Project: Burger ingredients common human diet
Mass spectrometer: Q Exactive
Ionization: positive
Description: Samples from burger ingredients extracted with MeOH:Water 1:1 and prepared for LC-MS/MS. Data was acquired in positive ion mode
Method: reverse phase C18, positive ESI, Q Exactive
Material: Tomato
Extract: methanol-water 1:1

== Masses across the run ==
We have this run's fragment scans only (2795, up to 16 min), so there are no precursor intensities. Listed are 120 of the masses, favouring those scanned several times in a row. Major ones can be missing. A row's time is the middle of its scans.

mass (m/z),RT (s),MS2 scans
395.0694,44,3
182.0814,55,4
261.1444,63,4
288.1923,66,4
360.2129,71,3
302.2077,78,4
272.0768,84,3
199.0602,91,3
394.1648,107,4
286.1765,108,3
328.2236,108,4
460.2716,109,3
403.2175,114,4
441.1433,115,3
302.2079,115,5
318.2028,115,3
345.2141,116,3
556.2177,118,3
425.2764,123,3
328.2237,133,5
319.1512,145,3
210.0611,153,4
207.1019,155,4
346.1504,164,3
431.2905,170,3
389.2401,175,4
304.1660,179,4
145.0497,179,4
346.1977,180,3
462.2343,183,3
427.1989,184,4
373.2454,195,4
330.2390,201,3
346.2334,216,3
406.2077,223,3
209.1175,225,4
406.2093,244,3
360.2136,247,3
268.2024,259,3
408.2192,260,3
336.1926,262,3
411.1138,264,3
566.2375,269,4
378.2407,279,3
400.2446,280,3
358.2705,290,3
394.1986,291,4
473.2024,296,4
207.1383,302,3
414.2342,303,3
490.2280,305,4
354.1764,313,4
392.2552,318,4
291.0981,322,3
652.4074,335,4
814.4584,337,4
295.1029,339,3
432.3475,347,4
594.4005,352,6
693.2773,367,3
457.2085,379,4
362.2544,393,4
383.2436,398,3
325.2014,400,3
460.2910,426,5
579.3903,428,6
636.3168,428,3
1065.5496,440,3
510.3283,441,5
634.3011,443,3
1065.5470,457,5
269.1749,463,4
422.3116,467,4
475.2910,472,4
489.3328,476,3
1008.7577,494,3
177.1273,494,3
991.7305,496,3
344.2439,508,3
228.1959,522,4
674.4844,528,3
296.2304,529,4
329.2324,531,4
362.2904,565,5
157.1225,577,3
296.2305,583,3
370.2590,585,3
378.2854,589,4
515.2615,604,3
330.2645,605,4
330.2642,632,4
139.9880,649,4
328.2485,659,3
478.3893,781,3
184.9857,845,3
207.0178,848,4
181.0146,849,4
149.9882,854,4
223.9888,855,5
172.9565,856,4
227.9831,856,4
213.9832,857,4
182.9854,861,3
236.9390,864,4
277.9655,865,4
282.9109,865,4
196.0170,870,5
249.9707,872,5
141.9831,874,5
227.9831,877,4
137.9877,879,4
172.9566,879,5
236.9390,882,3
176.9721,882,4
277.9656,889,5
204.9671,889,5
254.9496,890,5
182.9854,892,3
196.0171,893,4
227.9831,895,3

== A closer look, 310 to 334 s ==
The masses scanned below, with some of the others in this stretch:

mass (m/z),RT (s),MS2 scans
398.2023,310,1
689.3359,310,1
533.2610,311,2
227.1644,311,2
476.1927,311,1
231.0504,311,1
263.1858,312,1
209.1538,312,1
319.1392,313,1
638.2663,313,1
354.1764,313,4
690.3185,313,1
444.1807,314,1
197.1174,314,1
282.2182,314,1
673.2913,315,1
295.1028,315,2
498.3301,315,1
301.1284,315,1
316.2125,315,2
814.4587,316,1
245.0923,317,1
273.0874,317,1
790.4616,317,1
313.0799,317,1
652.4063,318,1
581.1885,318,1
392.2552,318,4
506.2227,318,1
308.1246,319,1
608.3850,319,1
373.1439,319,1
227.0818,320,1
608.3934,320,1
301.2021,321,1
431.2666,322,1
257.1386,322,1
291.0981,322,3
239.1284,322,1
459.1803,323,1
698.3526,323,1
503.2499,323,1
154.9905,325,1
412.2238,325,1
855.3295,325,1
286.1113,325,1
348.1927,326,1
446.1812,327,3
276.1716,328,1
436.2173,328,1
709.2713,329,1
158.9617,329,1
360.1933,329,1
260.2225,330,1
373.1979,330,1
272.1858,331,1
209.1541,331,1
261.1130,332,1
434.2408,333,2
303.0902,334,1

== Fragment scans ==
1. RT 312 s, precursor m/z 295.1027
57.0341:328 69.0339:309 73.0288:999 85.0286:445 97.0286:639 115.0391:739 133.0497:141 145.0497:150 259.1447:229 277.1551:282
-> Composition C11H19O9+; not identified further. Confidence 1.00.
Candidates for C11H20O10 [M+H-H2O]+, with the chance of each: Vicianose, OC1COC(OCC2OC(O)C(O)C(O)C2O)C(O)C1O (0.15) | O=CC(O)C(O)C(O)COC1OC(CO)C(O)C(O)C1O (0.03) | not listed (0.82)
Peaks: 145.0497 = C6H9O4+ | 133.0497 = C5H9O4+ | 115.0391 = C5H7O3+ | 97.0286 = C5H5O2+ | 85.0286 = C4H5O2+ | 73.0288 = C3H5O2+ | 69.0339 = C4H5O+ | 57.0341 = C3H5O+

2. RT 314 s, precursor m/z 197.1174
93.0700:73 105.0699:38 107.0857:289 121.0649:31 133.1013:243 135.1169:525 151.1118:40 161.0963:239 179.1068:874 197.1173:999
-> Neutral formula C11H16O3 ([M+H]+); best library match Loliolide, SMILES CC1(C)CC(O)CC2(C)OC(=O)C=C12.
Peaks: 197.1173 = C11H17O3+ precursor | 179.1068 = C11H15O2+ (loss of H2O) | 161.0963 = C11H13O+ (loss of 2 H2O) | 151.1118 = C10H15O+ (loss of CH2O2) | 135.1169 = C10H15+ (loss of CH2O3) | 133.1013 = C10H13+ (loss of CH2O2 + H2O) | 121.0649 = C8H9O+ (loss of C3H8O2) | 107.0857 = C8H11+ (loss of C3H6O3) | 105.0699 = C8H9+ (loss of C3H8O3) | 93.0700 = C7H9+

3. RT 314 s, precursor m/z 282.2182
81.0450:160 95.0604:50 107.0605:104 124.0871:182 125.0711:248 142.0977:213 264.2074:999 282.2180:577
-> Ion C15H28N3O2+, likely [M+H]+ of C15H27N3O2; structure open. Confidence 0.99.
Candidates for C15H27N3O2 [M+H]+, with the chance of each: CCCCCCCCC(=O)NC(CO)Cc1cnc[nH]1 (in silico) (0.20) | not listed (0.80)
Peaks: 282.2180 = C15H28N3O2+ precursor | 264.2074 = C15H26N3O+ (loss of H2O) | 142.0977 = C6H12N3O+ | 125.0711 = C6H9N2O+ | 124.0871 = C6H10N3+ | 107.0605 = C6H7N2+ | 95.0604 = C5H7N2+ | 81.0450 = C4H5N2+

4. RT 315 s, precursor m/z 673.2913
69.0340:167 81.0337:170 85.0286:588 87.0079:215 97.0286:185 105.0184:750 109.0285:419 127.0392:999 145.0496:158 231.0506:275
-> Ion C28H49O18+, likely [M+H]+ of C28H48O18; structure open. Confidence 0.75.
Peaks: 231.0506 = C9H11O7+ | 145.0496 = C6H9O4+ | 127.0392 = C6H7O3+ | 109.0285 = C6H5O2+ | 105.0184 = C3H5O4+ | 97.0286 = C5H5O2+ | 87.0079 = C3H3O3+ | 85.0286 = C4H5O2+ | 81.0337 = C5H5O+ | 69.0340 = C4H5O+

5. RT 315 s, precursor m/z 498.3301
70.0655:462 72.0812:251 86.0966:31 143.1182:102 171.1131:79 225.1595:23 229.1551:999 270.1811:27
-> Tentatively CCC(C)C(N)C(=O)NC(C(=O)N1CCCC1C(=O)NC(C(=O)NC(C)C(=O)O)C(C)C)C(C)C or a related isomer (C24H43N5O6, [M+H]+). Confidence 0.51.
Peaks: 229.1551 = C11H21N2O3+ | 171.1131 = C8H15N2O2+ | 143.1182 = C7H15N2O+ | 72.0812 = C4H10N+ | 70.0655 = C4H8N+

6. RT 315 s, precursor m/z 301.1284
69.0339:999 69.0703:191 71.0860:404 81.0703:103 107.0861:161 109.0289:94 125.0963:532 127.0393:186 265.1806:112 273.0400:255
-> Composition C14H21O7+; not identified further. Confidence 0.99.
Peaks: 127.0393 = C6H7O3+ | 125.0963 = C8H13O+ | 109.0289 = C6H5O2+ | 107.0861 = C8H11+ | 81.0703 = C6H9+ | 71.0860 = C5H11+ | 69.0703 = C5H9+ | 69.0339 = C4H5O+

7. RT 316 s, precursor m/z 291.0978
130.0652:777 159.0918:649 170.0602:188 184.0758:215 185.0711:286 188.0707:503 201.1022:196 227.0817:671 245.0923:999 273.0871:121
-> Composition C14H15N2O5+; not identified further. Confidence 1.00.
Peaks: 273.0871 = C14H13N2O4+ (loss of H2O) | 245.0923 = C13H13N2O3+ (loss of CH2O2) | 227.0817 = C13H11N2O2+ (loss of CH2O2 + H2O) | 201.1022 = C12H13N2O+ (loss of C2H2O4) | 188.0707 = C11H10NO2+ | 185.0711 = C11H9N2O+ | 184.0758 = C12H10NO+ | 170.0602 = C11H8NO+ | 159.0918 = C10H11N2+ | 130.0652 = C9H8N+

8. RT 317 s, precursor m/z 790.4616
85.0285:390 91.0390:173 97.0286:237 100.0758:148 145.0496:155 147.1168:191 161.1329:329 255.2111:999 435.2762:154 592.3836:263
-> Fragments with one fitting formula: 161.1329 C12H17+, 147.1168 C11H15+, 100.0758 C5H10NO+, 97.0286 C5H5O2+, 91.0390 C3H7O3+, 85.0285 C4H5O2+. Formula: undetermined. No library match.

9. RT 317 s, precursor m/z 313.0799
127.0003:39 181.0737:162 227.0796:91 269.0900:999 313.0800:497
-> Tentatively Malonyltryptophan, O=C(O)CC(=O)NC(Cc1c[nH]c2ccccc12)C(=O)O (C14H14N2O5, [M+Na]+). Confidence 0.62.
Candidates for C14H14N2O5 [M+Na]+, with the chance of each: Malonyltryptophan, O=C(O)CC(=O)NC(Cc1c[nH]c2ccccc12)C(=O)O (0.62) | not listed (0.38)
Peaks: 313.0800 = C14H14N2NaO5+ precursor | 269.0900 = C13H14N2NaO3+ (loss of CO2) | 227.0796 = C11H12N2NaO2+ (loss of C3H2O3) | 181.0737 = C10H10N2Na+

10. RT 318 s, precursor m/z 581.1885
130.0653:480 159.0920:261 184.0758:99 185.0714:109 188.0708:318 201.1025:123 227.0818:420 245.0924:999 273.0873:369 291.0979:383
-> Comes out with scan 9, and the two masses fit one molecule, C14H14N2O5, as [M+Na]+ there and [2M+H]+ here. So this ion is probably C28H29N4O10+.
Peaks: 291.0979 = C14H15N2O5+ | 273.0873 = C14H13N2O4+ | 245.0924 = C13H13N2O3+ | 227.0818 = C13H11N2O2+ | 201.1025 = C12H13N2O+ | 188.0708 = C11H10NO2+ | 185.0714 = C11H9N2O+ | 184.0758 = C12H10NO+ | 159.0920 = C10H11N2+ | 130.0653 = C9H8N+

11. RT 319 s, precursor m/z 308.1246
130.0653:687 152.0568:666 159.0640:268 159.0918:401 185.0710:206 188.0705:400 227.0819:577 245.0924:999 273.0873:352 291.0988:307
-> Elutes with scan 9, and together they fit one molecule, C14H14N2O5, as [M+Na]+ there and [M+NH4]+ here. Tentatively Malonyltryptophan, O=C(O)CC(=O)NC(Cc1c[nH]c2ccccc12)C(=O)O (C14H14N2O5, [M+NH4]+). Confidence 0.55.
Candidates for C14H14N2O5 [M+NH4]+, with the chance of each: Malonyltryptophan, O=C(O)CC(=O)NC(Cc1c[nH]c2ccccc12)C(=O)O (0.55) | not listed (0.45)
Peaks: 291.0988 = C14H15N2O5+ (loss of NH3) | 273.0873 = C14H13N2O4+ (loss of H2O + NH3) | 245.0924 = C13H13N2O3+ (loss of CH5NO2) | 227.0819 = C13H11N2O2+ | 188.0705 = C11H10NO2+ | 185.0710 = C11H9N2O+ | 159.0918 = C10H11N2+ | 130.0653 = C9H8N+

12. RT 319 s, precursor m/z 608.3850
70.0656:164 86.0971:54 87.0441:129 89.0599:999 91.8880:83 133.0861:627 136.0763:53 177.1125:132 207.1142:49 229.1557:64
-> Composition C26H58NO14+; not identified further. Confidence 0.99.
Peaks: 177.1125 = C8H17O4+ | 133.0861 = C6H13O3+ | 89.0599 = C4H9O2+ | 87.0441 = C4H7O2+

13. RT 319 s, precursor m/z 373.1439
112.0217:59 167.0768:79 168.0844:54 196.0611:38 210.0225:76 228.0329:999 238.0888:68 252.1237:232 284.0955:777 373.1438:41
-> Ranked ion formulas (unconfirmed): C16H25N2O6S+ 0.37. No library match.

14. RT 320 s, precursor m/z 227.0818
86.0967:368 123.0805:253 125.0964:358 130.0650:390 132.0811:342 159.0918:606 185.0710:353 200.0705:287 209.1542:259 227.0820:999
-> Losses from the precursor: HCN to 200.0705, C2H2O to 185.0710. Fragments with one fitting formula: 132.0811 C9H10N+, 130.0650 C9H8N+, 125.0964 C8H13O+, 123.0805 C8H11O+. Formula: undetermined. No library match.

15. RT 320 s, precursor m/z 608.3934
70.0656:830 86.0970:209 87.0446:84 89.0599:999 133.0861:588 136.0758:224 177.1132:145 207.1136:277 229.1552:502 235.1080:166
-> Fragments with one fitting formula: 136.0758 C8H10NO+, 133.0861 C6H13O3+, 89.0599 C4H9O2+, 87.0446 C4H7O2+, 86.0970 C5H12N+, 70.0656 C4H8N+. Formula: undetermined. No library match.

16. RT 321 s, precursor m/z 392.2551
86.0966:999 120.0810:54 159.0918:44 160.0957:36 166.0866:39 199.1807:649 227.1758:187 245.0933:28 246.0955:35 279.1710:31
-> Tentatively Leu-Leu-Phe, CC(C)CC(N)C(=O)NC(CC(C)C)C(=O)NC(Cc1ccccc1)C(=O)O or a related isomer (C21H33N3O4, [M+H]+). Confidence 0.52. Likely class: Polypeptides.
Candidates for C21H33N3O4 [M+H]+, with the chance of each: Leu-Leu-Phe, CC(C)CC(N)C(=O)NC(CC(C)C)C(=O)NC(Cc1ccccc1)C(=O)O (0.21) | Ile-Leu-Phe, CCC(C)C(N)C(=O)NC(CC(C)C)C(=O)NC(Cc1ccccc1)C(=O)O (0.05) | Leu-Ile-Phe, CCC(C)C(NC(=O)C(N)CC(C)C)C(=O)NC(Cc1ccccc1)C(=O)O (0.05) | Ile-Ile-Phe, CCC(C)C(N)C(=O)NC(C(=O)NC(Cc1ccccc1)C(=O)O)C(C)CC (0.04) | not listed (0.65)
Peaks: 227.1758 = C12H23N2O2+ | 199.1807 = C11H23N2O+ | 159.0918 = C10H11N2+ | 120.0810 = C8H10N+ | 86.0966 = C5H12N+

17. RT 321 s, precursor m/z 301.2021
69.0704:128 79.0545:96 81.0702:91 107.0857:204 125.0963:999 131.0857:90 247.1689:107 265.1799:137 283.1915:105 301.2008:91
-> Ion C16H29O5+, likely [M+H]+ of C16H28O5; structure open. Confidence 0.77.
Peaks: 301.2008 = C16H29O5+ precursor | 283.1915 = C16H27O4+ (loss of H2O) | 265.1799 = C16H25O3+ (loss of 2 H2O) | 247.1689 = C16H23O2+ (loss of 3 H2O) | 131.0857 = C10H11+ | 125.0963 = C8H13O+ | 107.0857 = C8H11+ | 81.0702 = C6H9+ | 79.0545 = C6H7+ | 69.0704 = C5H9+

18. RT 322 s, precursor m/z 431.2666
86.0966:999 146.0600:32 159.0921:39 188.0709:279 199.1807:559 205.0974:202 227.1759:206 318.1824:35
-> Ion C23H35N4O4+, likely [M+H]+ of C23H34N4O4; structure open. Confidence 0.99.
Candidates for C23H34N4O4 [M+H]+, with the chance of each: CC(C)CC(N)C(=O)NC(CC(C)C)C(=O)NC(Cc1c[nH]c2ccccc12)C(=O)O (0.17) | CCC(C)C(N)C(=O)NC(CC(C)C)C(=O)NC(Cc1c[nH]c2ccccc12)C(=O)O (0.12) | CCC(C)C(NC(=O)C(N)CC(C)C)C(=O)NC(Cc1c[nH]c2ccccc12)C(=O)O (0.10) | CCC(C)C(N)C(=O)NC(C(=O)NC(Cc1c[nH]c2ccccc12)C(=O)O)C(C)CC (0.08) | not listed (0.53)
Peaks: 227.1759 = C12H23N2O2+ | 205.0974 = C11H13N2O2+ | 199.1807 = C11H23N2O+ | 188.0709 = C11H10NO2+ | 86.0966 = C5H12N+

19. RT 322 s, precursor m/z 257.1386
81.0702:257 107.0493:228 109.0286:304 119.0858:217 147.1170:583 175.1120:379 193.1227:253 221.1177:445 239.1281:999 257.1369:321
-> Composition C13H21O5+; not identified further. Confidence 0.99.
Peaks: 257.1369 = C13H21O5+ precursor | 239.1281 = C13H19O4+ (loss of H2O) | 221.1177 = C13H17O3+ (loss of 2 H2O) | 193.1227 = C12H17O2+ (loss of CH2O2 + H2O) | 175.1120 = C12H15O+ | 147.1170 = C11H15+ | 119.0858 = C9H11+ | 109.0286 = C6H5O2+ | 107.0493 = C7H7O+ | 81.0702 = C6H9+

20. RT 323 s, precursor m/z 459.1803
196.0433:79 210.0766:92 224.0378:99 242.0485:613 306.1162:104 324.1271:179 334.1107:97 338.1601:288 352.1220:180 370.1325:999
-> Ranked ion formulas (unconfirmed): C20H31N2O8S+ 0.79. Top candidate: [M+H]+ of C20H30N2O8S. Under C20H31N2O8S+: fragments: 370.1325 C17H24NO6S+, 352.1220 C17H22NO5S+, 338.1601 C17H24NO6+, 334.1107 C17H20NO4S+, 324.1271 C16H22NO4S+, 306.1162 C16H20NO3S+, 242.0485 C10H12NO4S+, 224.0378 C10H10NO3S+, 210.0766 C10H12NO4+, 196.0433 C9H10NO2S+. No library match.

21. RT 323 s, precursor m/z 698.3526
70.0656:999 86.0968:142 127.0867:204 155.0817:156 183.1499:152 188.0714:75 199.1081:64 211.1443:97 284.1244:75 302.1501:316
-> Fragments with one fitting formula: 155.0817 C7H11N2O2+, 127.0867 C6H11N2O+, 86.0968 C5H12N+, 70.0656 C4H8N+. Formula: undetermined. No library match.

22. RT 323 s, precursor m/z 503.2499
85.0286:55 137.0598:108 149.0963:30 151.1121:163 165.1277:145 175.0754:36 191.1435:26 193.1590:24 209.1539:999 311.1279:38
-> Ion C24H39O11+, likely [M+H]+ of C24H38O11; structure open. Confidence 0.94. Likely class: Fatty Acyls.
Peaks: 209.1539 = C13H21O2+ | 165.1277 = C11H17O+ | 151.1121 = C10H15O+ | 137.0598 = C8H9O2+ | 85.0286 = C4H5O2+

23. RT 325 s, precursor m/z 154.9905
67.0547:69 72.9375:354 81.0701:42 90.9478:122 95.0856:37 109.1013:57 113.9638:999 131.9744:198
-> Likely inorganic or metal-containing ion. Confidence 0.80.

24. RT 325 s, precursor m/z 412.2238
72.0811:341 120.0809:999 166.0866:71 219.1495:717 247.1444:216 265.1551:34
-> Ion C23H30N3O4+, likely [M+H]+ of C23H29N3O4; structure open. Confidence 1.00.
Peaks: 247.1444 = C14H19N2O2+ | 219.1495 = C13H19N2O+ | 166.0866 = C9H12NO2+ | 120.0809 = C8H10N+ | 72.0811 = C4H10N+

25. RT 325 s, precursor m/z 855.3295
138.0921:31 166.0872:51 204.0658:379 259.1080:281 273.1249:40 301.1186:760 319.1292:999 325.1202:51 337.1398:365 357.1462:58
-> Ion formula probably C41H51N4O16+. Confidence 0.77.
Peaks: 357.1462 = C19H21N2O5+ | 337.1398 = C16H21N2O6+ | 319.1292 = C16H19N2O5+ | 301.1186 = C16H17N2O4+ | 259.1080 = C14H15N2O3+ | 204.0658 = C11H10NO3+ | 166.0872 = C9H12NO2+

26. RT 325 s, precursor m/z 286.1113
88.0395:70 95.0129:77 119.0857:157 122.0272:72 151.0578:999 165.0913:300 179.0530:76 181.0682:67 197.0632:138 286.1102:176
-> Ion formula probably C13H20NO4S+. Confidence 0.80.
Peaks: 286.1102 = C13H20NO4S+ precursor | 197.0632 = C10H13O2S+ (loss of C3H7NO2) | 181.0682 = C10H13OS+ | 179.0530 = C10H11OS+ | 165.0913 = C10H13O2+ | 151.0578 = C9H11S+ | 122.0272 = C3H8NO2S+ | 119.0857 = C9H11+ | 95.0129 = C5H3O2+ | 88.0395 = C3H6NO2+

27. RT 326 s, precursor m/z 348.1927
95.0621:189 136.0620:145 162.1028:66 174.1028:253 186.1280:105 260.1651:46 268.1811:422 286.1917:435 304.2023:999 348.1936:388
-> Losses from the precursor: CO2 to 304.2023. Ranked ion formulas (unconfirmed): C18H26N3O4+ 0.73. Top candidate: [M+H]+ of C18H25N3O4. Under C18H26N3O4+: peaks explained: 304.2023 C17H26N3O2+, 286.1917 C17H24N3O+, 268.1811 C17H22N3+, 260.1651 C16H22NO2+, 186.1280 C13H16N+, 174.1028 C10H12N3+, 162.1028 C9H12N3+. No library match.

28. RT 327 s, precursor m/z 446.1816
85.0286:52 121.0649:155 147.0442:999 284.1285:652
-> Composition C23H28NO8+; not identified further. Confidence 1.00.
Peaks: 284.1285 = C17H18NO3+ | 147.0442 = C9H7O2+ | 121.0649 = C8H9O+ | 85.0286 = C4H5O2+

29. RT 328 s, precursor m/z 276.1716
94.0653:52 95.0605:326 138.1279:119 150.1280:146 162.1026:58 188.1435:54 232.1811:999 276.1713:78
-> Composition C15H22N3O2+; not identified further. Confidence 0.95.
Candidates for C15H21N3O2 [M+H]+, with the chance of each: CCCCCc1cccn1C(Cc1cnc[nH]1)C(=O)O (in silico) (0.12) | not listed (0.88)
Peaks: 276.1713 = C15H22N3O2+ precursor | 232.1811 = C14H22N3+ (loss of CO2) | 188.1435 = C13H18N+ (loss of C2H4N2O2) | 162.1026 = C9H12N3+ | 150.1280 = C10H16N+ | 138.1279 = C9H16N+ | 95.0605 = C5H7N2+ | 94.0653 = C6H8N+

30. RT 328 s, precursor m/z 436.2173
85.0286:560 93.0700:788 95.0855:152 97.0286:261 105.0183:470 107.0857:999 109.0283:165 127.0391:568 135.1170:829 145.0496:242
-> Ion C19H34NO10+, likely [M+NH4]+ of C19H30O10; structure open. Confidence 0.99.
Candidates for C19H30O10 [M+NH4]+, with the chance of each: CC(C)C1=CC(OC2OC(COC(=O)CC(=O)O)C(O)C(O)C2O)C(C)(O)CC1 (0.11) | CC(C)C1=C(OC2OC(COC(=O)CC(=O)O)C(O)C(O)C2O)CC(C)(O)CC1 (0.04) | not listed (0.85)
Peaks: 145.0496 = C6H9O4+ | 135.1170 = C10H15+ | 127.0391 = C6H7O3+ | 109.0283 = C6H5O2+ | 107.0857 = C8H11+ | 105.0183 = C3H5O4+ | 97.0286 = C5H5O2+ | 95.0855 = C7H11+ | 93.0700 = C7H9+ | 85.0286 = C4H5O2+

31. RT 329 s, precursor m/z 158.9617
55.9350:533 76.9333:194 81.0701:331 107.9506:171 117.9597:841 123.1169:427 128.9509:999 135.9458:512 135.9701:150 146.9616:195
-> Likely salt cluster ion. Confidence 0.80.

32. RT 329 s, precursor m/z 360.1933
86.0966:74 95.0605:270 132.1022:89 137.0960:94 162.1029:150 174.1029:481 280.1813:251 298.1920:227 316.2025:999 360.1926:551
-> Losses from the precursor: CO2 to 316.2025. Ranked ion formulas (unconfirmed): C19H26N3O4+ 0.68. Top candidate: [M+H]+ of C19H25N3O4. Under C19H26N3O4+: fragments: 316.2025 C18H26N3O2+, 298.1920 C18H24N3O+, 280.1813 C18H22N3+, 174.1029 C10H12N3+, 162.1029 C9H12N3+, 137.0960 C9H13O+, 132.1022 C6H14NO2+, 95.0605 C5H7N2+, 86.0966 C5H12N+. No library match.

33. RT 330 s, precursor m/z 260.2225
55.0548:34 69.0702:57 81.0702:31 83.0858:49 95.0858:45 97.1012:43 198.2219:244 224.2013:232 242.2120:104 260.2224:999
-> Ion C14H30NO3+, likely [M+H]+ of C14H29NO3; structure open. Confidence 0.77.
Candidates for C14H29NO3 [M+H]+, with the chance of each: NCCCCCCCCCCCC(O)CC(=O)O (in silico) (0.14) | not listed (0.86)
Peaks: 260.2224 = C14H30NO3+ precursor | 242.2120 = C14H28NO2+ (loss of H2O) | 224.2013 = C14H26NO+ (loss of 2 H2O) | 198.2219 = C13H28N+ (loss of CH2O3) | 97.1012 = C7H13+ | 95.0858 = C7H11+ | 83.0858 = C6H11+ | 81.0702 = C6H9+ | 69.0702 = C5H9+ | 55.0548 = C4H7+

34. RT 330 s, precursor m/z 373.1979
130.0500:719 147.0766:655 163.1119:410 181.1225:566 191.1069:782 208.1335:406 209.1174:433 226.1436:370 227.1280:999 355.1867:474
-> Ion C17H29N2O7+, likely [M+H]+ of C17H28N2O7; structure open. Confidence 0.77.
Candidates for C17H28N2O7 [M+H]+, with the chance of each: NC(=O)CCC(NC(=O)CCC(=O)CCCCCCCC(=O)O)C(=O)O (in silico) (0.07) | NC(=O)CCC(NC(=O)CCCCCCCC(=O)CCC(=O)O)C(=O)O (in silico) (0.04) | not listed (0.89)
Peaks: 355.1867 = C17H27N2O6+ (loss of H2O) | 227.1280 = C12H19O4+ | 226.1436 = C12H20NO3+ | 209.1174 = C12H17O3+ | 208.1335 = C12H18NO2+ | 191.1069 = C12H15O2+ | 181.1225 = C11H17O2+ | 163.1119 = C11H15O+ | 147.0766 = C5H11N2O3+ | 130.0500 = C5H8NO3+

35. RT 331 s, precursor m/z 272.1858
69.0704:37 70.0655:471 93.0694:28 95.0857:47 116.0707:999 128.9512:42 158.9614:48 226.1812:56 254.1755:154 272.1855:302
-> Composition C14H26NO4+; not identified further. Confidence 1.00.
Peaks: 272.1855 = C14H26NO4+ precursor | 254.1755 = C14H24NO3+ (loss of H2O) | 226.1812 = C13H24NO2+ (loss of CH2O2) | 116.0707 = C5H10NO2+ | 95.0857 = C7H11+ | 70.0655 = C4H8N+

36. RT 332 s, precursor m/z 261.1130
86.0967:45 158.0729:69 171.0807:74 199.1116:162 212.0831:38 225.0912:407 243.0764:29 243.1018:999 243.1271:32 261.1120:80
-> Composition C15H17O4+; not identified further. Confidence 0.99.
Peaks: 261.1120 = C15H17O4+ precursor | 243.1018 = C15H15O3+ (loss of H2O) | 225.0912 = C15H13O2+ (loss of 2 H2O) | 199.1116 = C14H15O+ (loss of CH2O3) | 171.0807 = C12H11O+ (loss of C3H6O3)

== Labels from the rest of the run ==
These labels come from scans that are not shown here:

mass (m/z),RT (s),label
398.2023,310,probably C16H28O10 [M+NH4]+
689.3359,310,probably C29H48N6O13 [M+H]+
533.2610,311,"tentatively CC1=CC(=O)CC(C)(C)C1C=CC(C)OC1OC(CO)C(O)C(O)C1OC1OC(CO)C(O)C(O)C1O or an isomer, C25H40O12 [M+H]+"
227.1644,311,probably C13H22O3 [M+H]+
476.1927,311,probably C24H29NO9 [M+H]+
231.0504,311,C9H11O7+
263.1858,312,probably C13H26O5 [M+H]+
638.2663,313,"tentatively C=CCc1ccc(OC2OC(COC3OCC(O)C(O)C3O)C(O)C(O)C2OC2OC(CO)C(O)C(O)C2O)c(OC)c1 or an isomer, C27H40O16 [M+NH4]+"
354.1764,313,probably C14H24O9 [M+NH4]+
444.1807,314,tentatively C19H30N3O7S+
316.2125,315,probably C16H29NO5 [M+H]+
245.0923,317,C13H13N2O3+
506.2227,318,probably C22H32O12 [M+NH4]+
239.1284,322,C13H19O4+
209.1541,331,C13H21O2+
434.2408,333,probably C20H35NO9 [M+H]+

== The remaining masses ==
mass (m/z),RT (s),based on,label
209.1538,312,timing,probably [M+H-H2O]+ of the molecule that gives 227.1644 (C13H22O3)
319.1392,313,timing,probably [M+H-H2O]+ of the molecule that gives 354.1764 (C14H24O9)
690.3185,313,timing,probably [M+NH4]+ of the molecule that gives 673.2913 (C28H48O18)
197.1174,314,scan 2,"putatively Loliolide, C11H16O3 [M+H]+"
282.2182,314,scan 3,probably C15H27N3O2 [M+H]+
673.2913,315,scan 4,probably C28H48O18 [M+H]+
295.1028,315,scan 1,C11H19O9+
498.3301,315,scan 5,"tentatively CCC(C)C(N)C(=O)NC(C(=O)N1CCCC1C(=O)NC(C(=O)NC(C)C(=O)O)C(C)C)C(C)C or an isomer, C24H43N5O6 [M+H]+"
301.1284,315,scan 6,C14H21O7+
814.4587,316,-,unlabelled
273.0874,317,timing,probably [M+H-H2O]+ of the molecule that gives 308.1246 (tentatively Malonyltryptophan)
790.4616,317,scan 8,unlabelled
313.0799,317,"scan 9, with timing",probably [M+Na]+ of the molecule that gives 308.1246 (tentatively Malonyltryptophan)
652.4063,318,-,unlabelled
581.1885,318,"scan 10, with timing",probably [2M+H]+ of the molecule that gives 308.1246 (tentatively Malonyltryptophan)
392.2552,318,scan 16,"tentatively Leu-Leu-Phe or an isomer, C21H33N3O4 [M+H]+"
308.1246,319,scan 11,"tentatively Malonyltryptophan, C14H14N2O5 [M+NH4]+"
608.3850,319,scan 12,C26H58NO14+
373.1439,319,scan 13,unlabelled
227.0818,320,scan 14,unlabelled
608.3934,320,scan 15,unlabelled
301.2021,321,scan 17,probably C16H28O5 [M+H]+
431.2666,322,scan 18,probably C23H34N4O4 [M+H]+
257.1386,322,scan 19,C13H21O5+
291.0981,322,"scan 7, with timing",probably [M+H]+ of the molecule that gives 308.1246 (tentatively Malonyltryptophan)
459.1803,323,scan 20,unlabelled
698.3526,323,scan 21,unlabelled
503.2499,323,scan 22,probably C24H38O11 [M+H]+
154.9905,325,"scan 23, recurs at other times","probably an inorganic or metal-containing ion (perhaps background, or a peak's tail)"
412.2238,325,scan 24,probably C23H29N3O4 [M+H]+
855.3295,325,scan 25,tentatively C41H51N4O16+
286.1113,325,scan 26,tentatively C13H20NO4S+
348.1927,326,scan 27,unlabelled
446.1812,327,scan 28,C23H28NO8+
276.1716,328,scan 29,C15H22N3O2+
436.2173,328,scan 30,probably C19H30O10 [M+NH4]+
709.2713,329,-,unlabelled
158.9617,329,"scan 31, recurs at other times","probably a salt cluster ion (perhaps background, or a peak's tail)"
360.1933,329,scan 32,unlabelled
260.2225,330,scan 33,probably C14H29NO3 [M+H]+
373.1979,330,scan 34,probably C17H28N2O7 [M+H]+
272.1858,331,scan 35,C14H26NO4+
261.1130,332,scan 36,C15H17O4+
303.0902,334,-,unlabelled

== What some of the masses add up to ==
- At 311 s, 2 masses probably come from one molecule, C13H22O3: 227.1644 [M+H]+ and 209.1538 [M+H-H2O]+.
- At 313 s, 2 masses probably come from one molecule, C14H24O9: 354.1764 [M+NH4]+ and 319.1392 [M+H-H2O]+.
- At 315 s, 2 masses probably come from one molecule, C28H48O18: 673.2913 [M+H]+ and 690.3185 [M+NH4]+.
- At 319 s, 5 masses probably come from one molecule, tentatively Malonyltryptophan (C14H14N2O5): 308.1246 [M+NH4]+, 291.0981 [M+H]+, 313.0799 [M+Na]+, 273.0874 [M+H-H2O]+ and 581.1885 [2M+H]+.